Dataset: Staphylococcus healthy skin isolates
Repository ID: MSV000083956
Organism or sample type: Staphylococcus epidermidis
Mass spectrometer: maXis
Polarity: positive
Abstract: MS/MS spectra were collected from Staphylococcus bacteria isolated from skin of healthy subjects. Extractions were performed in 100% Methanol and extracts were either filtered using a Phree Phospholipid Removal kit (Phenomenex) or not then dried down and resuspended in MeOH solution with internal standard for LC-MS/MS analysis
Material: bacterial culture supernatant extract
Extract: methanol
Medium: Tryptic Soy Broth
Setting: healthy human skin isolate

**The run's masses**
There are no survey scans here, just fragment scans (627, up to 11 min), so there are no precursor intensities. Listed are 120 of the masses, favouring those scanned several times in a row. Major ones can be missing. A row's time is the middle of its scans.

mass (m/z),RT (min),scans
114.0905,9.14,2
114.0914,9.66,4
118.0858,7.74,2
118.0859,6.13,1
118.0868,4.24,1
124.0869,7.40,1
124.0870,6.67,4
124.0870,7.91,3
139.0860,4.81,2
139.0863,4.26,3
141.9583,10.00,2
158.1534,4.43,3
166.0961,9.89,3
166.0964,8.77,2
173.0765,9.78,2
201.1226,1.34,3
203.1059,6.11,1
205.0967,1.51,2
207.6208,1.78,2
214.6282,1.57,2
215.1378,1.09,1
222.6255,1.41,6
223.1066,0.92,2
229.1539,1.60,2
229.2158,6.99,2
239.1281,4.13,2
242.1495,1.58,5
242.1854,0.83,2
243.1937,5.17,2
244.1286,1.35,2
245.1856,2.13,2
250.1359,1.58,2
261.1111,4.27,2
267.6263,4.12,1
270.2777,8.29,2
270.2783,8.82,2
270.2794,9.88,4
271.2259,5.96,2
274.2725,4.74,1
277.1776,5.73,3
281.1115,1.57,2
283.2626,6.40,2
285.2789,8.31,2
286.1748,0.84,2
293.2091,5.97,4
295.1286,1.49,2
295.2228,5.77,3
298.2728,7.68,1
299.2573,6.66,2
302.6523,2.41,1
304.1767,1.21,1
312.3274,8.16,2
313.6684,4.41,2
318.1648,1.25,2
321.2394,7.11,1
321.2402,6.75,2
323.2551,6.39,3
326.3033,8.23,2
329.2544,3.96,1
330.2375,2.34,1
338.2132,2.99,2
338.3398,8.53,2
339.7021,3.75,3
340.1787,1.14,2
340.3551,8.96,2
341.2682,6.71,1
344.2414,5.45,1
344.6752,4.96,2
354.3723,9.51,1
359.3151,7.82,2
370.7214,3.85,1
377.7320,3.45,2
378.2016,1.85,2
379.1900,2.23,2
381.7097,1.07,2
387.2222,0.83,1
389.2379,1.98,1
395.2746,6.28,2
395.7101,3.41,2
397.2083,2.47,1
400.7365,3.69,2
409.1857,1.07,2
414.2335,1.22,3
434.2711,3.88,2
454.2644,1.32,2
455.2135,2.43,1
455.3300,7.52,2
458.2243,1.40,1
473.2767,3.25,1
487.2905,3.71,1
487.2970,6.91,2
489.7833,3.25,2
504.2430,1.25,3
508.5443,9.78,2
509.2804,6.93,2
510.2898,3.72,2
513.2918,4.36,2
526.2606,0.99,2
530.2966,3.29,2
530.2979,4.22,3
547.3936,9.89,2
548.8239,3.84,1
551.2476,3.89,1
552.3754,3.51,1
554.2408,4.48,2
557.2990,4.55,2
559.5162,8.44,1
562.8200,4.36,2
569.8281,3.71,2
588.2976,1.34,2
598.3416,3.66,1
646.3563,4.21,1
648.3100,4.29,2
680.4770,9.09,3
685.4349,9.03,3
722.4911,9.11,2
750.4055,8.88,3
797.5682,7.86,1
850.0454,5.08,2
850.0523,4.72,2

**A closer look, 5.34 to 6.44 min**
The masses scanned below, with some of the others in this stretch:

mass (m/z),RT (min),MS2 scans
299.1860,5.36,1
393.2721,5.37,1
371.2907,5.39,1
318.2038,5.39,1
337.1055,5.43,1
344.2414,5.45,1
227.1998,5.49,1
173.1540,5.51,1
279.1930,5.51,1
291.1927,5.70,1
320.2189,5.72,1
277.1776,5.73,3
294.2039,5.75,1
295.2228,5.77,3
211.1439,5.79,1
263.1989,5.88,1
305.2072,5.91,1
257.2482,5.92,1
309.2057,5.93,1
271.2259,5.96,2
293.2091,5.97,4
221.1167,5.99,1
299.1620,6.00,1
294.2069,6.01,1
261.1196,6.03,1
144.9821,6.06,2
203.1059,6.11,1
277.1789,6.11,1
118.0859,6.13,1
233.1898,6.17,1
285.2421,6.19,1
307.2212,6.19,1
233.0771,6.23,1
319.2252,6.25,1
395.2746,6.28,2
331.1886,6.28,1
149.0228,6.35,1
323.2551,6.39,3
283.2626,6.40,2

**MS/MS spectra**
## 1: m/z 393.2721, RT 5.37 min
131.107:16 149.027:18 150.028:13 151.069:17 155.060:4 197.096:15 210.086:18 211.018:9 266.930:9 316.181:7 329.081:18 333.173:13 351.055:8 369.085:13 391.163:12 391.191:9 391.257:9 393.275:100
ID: Ion formula probably C20H38N2NaO4+. Another ion of the same compound would help confirm this.

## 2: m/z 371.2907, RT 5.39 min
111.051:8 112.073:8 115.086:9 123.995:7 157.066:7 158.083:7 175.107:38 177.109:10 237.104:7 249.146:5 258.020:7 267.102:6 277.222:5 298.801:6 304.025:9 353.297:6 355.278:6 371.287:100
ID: Ion formula probably C20H39N2O4+. This scan alone may not settle the call.

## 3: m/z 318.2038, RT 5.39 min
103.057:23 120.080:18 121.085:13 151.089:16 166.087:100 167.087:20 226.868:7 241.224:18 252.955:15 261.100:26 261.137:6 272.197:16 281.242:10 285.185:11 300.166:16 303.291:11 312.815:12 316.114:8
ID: Ion formula probably C19H28NO3+.

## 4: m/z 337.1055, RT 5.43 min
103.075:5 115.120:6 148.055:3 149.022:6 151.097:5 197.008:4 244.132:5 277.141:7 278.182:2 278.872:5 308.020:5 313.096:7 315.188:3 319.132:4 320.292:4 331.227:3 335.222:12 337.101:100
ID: Ion formula C18H18NaO5+; adduct and structure open. Another ion of the same compound would help confirm this.

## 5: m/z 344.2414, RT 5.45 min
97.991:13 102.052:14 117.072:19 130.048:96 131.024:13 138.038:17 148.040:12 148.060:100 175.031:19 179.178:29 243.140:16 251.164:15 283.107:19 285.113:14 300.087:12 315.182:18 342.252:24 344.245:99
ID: Likely formula C18H33NO5 ([M+H]+, ion C18H34NO5+).

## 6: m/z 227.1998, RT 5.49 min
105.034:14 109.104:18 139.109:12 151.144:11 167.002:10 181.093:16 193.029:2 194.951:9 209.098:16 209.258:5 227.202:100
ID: Ion formula probably C14H27O2+. This scan alone may not settle the call.

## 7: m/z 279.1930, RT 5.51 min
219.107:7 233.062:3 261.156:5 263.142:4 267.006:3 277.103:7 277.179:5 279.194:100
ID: Ion formula probably C15H28NaO3+. Another ion of the same compound would help confirm this.

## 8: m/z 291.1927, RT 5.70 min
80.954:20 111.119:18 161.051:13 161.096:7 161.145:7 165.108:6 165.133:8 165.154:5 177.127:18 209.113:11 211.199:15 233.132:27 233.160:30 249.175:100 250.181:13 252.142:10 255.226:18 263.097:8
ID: Ion formula probably C18H27O3+. This scan alone may not settle the call. Some main peaks are unassigned, so the spectrum may be mixed.

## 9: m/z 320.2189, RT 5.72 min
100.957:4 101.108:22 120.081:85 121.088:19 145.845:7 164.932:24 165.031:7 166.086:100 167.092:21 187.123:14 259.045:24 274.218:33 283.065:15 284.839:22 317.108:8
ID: Likely formula C19H29NO3 ([M+H]+, ion C19H30NO3+). This scan alone may not settle the call.
Fragment ions:
  120.081 = C8H10N+
  166.086 = C9H12NO2+
  274.218 = C18H28NO+ (loss of CH2O2)
Chance of each structure for C19H29NO3 [M+H]+:
  Phe-C10:0, CCCCCCCCCC(=O)NC(Cc1ccccc1)C(=O)O (14%)
  2-(3,7-dimethyloctanoylamino)-3-phenylpropanoic acid, CC(C)CCCC(C)CC(=O)NC(Cc1ccccc1)C(=O)O (7%)
  other (79%)

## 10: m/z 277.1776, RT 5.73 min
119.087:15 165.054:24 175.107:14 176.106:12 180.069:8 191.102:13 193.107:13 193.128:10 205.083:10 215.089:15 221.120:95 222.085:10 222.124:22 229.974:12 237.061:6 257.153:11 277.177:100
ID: Ion formula probably C17H25O3+. This scan alone may not settle the call. Some main peaks are unassigned, so the spectrum may be mixed.

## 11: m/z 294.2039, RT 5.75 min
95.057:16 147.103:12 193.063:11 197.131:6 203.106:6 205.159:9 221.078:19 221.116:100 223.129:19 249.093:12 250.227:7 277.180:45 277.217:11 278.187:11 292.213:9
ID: Ion formula probably C17H28NO3+.
Fragment ions:
  147.103 = C7H15O3+
  197.131 = C15H17+
  205.159 = C14H21O+ (loss of C3H7NO2)
  221.116 = C13H17O3+ (loss of C4H11N)
  277.180 = C17H25O3+ (loss of NH3)

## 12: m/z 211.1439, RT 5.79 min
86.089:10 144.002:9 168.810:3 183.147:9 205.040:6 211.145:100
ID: Ion formula probably C11H19N2O2+.

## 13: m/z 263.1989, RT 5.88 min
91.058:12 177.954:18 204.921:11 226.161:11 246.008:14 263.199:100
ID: Ion formula probably C15H28NaO2+. Another ion of the same compound would help confirm this.

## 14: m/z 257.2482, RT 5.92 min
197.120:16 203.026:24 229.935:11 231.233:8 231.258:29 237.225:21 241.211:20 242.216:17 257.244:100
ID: Ion formula probably C16H33O2+. This scan alone may not settle the call.

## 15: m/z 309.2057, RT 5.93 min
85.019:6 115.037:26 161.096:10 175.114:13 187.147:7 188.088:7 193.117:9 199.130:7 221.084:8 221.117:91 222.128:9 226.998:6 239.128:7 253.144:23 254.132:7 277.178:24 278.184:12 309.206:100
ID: Ion formula probably C18H29O4+.
Fragment ions:
  115.037 = C5H7O3+
  161.096 = C11H13O+
  187.147 = C14H19+
  199.130 = C11H19O3+
  221.117 = C13H17O3+ (loss of C5H12O)
  239.128 = C13H19O4+ (loss of C5H10)
  253.144 = C14H21O4+ (loss of C4H8)
  277.178 = C17H25O3+ (loss of CH4O)
  309.206 = C18H29O4+ precursor

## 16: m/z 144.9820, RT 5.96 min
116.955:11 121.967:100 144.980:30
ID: Ion formula probably C5H2N2NaS+. This scan alone may not settle the call. Some main peaks are unassigned, so the spectrum may be mixed.

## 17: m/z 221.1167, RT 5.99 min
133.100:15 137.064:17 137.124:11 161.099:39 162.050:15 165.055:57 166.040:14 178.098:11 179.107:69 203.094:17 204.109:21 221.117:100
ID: Likely formula C13H16O3 ([M+H]+, ion C13H17O3+). This scan alone may not settle the call.
Fragment ions:
  133.100 = C10H13+ (loss of C3H4O3)
  165.055 = C9H9O3+ (loss of C4H8)
  179.107 = C11H15O2+ (loss of C2H2O)
  221.117 = C13H17O3+ precursor
Chance of each structure for C13H16O3 [M+H]+:
  CC(=O)C=CC12OC1(C)C=CC(=O)C2(C)C (26%)
  7-tert-butyl-1-oxaspiro[4.5]deca-6,9-diene-2,8-dione, CC(C)(C)C1=CC2(C=CC1=O)CCC(=O)O2 (5%)
  other (69%)

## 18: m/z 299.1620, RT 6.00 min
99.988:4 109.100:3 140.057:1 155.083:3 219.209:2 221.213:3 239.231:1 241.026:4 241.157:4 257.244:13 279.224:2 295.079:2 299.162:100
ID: Ion formula C17H24NaO3+; adduct and structure open. Another ion of the same compound would help confirm this.

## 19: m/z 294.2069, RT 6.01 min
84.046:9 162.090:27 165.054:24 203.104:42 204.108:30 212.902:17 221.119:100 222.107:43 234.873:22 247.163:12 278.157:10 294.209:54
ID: Likely formula C17H27NO3 ([M+H]+, ion C17H28NO3+).

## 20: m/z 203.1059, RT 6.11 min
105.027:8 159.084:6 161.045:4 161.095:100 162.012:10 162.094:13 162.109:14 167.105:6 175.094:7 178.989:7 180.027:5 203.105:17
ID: [M+H]+ of C13H14O2; best candidate, uncertain: CC(=O)c1ccc2c(c1)C=CC(C)(C)O2.
Fragment ions:
  161.095 = C11H13O+ (loss of C2H2O)
  203.105 = C13H15O2+ precursor
Chance of each structure for C13H14O2 [M+H]+:
  CC(=O)c1ccc2c(c1)C=CC(C)(C)O2 (52%)
  octadecanoyl-[ACP], C=C(C)C1Cc2cc(C(C)=O)ccc2O1 (6%)
  other (42%)

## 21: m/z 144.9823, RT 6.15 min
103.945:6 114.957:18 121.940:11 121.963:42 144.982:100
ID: Ion formula probably C5H2N2NaS+. This scan alone may not settle the call.

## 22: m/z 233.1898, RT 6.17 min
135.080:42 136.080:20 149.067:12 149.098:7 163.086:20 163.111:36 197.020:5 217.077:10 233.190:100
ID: Ion formula C16H25O+; adduct and structure open. This scan alone may not settle the call.
Fragment ions:
  135.080 = C9H11O+ (loss of C7H14)
  163.111 = C11H15O+ (loss of C5H10)
  233.190 = C16H25O+ precursor

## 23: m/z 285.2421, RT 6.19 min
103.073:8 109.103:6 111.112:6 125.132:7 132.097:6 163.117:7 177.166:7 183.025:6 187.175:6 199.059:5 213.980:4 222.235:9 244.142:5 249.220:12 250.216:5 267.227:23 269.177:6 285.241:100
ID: Ion formula probably C17H33O3+.

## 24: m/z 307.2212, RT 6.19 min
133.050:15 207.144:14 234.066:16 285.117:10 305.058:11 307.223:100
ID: Ion formula probably C17H32NaO3+. Another ion of the same compound would help confirm this.

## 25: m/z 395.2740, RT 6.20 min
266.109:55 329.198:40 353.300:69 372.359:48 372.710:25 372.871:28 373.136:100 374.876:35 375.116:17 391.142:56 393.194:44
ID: Ion formula probably C21H40NaO5+. Another ion of the same compound would help confirm this. Some main peaks are unassigned, so the spectrum may be mixed.

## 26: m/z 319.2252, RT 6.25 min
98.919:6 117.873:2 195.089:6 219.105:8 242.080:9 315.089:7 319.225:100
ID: Ion formula probably C18H32NaO3+. Another ion of the same compound would help confirm this.

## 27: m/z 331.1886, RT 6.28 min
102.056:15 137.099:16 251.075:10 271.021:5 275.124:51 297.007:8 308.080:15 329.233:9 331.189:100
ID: Ion formula probably C20H27O4+. This scan alone may not settle the call.

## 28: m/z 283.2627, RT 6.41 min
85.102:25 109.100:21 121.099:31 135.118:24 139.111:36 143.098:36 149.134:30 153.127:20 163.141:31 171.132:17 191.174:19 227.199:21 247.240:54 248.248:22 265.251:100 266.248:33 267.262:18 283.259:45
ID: Ion formula C18H35O2+; adduct and structure open.
Fragment ions:
  85.102 = C6H13+
  109.100 = C8H13+
  135.118 = C10H15+
  139.111 = C9H15O+
  149.134 = C11H17+
  153.127 = C10H17O+
  227.199 = C14H27O2+ (loss of C4H8)
  247.240 = C18H31+ (loss of 2 H2O)
  265.251 = C18H33O+ (loss of H2O)

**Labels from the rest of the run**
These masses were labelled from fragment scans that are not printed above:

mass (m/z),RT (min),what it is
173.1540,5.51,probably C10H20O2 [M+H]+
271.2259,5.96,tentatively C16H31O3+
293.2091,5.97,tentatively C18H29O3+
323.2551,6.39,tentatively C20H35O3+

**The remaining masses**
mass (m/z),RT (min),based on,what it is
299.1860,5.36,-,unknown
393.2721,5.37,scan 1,tentatively C20H38N2NaO4+
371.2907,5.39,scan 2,tentatively C20H39N2O4+
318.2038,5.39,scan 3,tentatively C19H28NO3+
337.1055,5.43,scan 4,probably C18H18NaO5+
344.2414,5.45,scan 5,probably C18H33NO5 [M+H]+
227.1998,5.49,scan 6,tentatively C14H27O2+
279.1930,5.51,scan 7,tentatively C15H28NaO3+
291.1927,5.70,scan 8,tentatively C18H27O3+ (the spectrum may be mixed)
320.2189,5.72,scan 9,probably C19H29NO3 [M+H]+
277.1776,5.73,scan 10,tentatively C17H25O3+ (the spectrum may be mixed)
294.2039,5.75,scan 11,tentatively C17H28NO3+
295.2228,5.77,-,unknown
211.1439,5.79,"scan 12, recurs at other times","tentatively C11H19N2O2+ (perhaps background, or a peak's tail)"
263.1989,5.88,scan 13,tentatively C15H28NaO2+
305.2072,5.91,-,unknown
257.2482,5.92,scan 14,tentatively C16H33O2+
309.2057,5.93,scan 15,tentatively C18H29O4+
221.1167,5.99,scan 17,probably C13H16O3 [M+H]+
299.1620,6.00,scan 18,probably C17H24NaO3+
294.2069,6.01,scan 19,probably C17H27NO3 [M+H]+
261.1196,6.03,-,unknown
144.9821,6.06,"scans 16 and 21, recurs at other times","tentatively C5H2N2NaS+ (the spectrum may be mixed) (perhaps background, or a peak's tail)"
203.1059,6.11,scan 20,"tentatively CC(=O)c1ccc2c(c1)C=CC(C)(C)O2, C13H14O2 [M+H]+"
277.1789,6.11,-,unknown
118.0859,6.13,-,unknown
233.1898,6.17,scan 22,probably C16H25O+
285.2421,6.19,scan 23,tentatively C17H33O3+
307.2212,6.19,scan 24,tentatively C17H32NaO3+
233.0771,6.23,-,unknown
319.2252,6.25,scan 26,tentatively C18H32NaO3+
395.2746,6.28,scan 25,tentatively C21H40NaO5+ (the spectrum may be mixed)
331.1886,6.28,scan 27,tentatively C20H27O4+
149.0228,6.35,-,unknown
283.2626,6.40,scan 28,C18H35O2+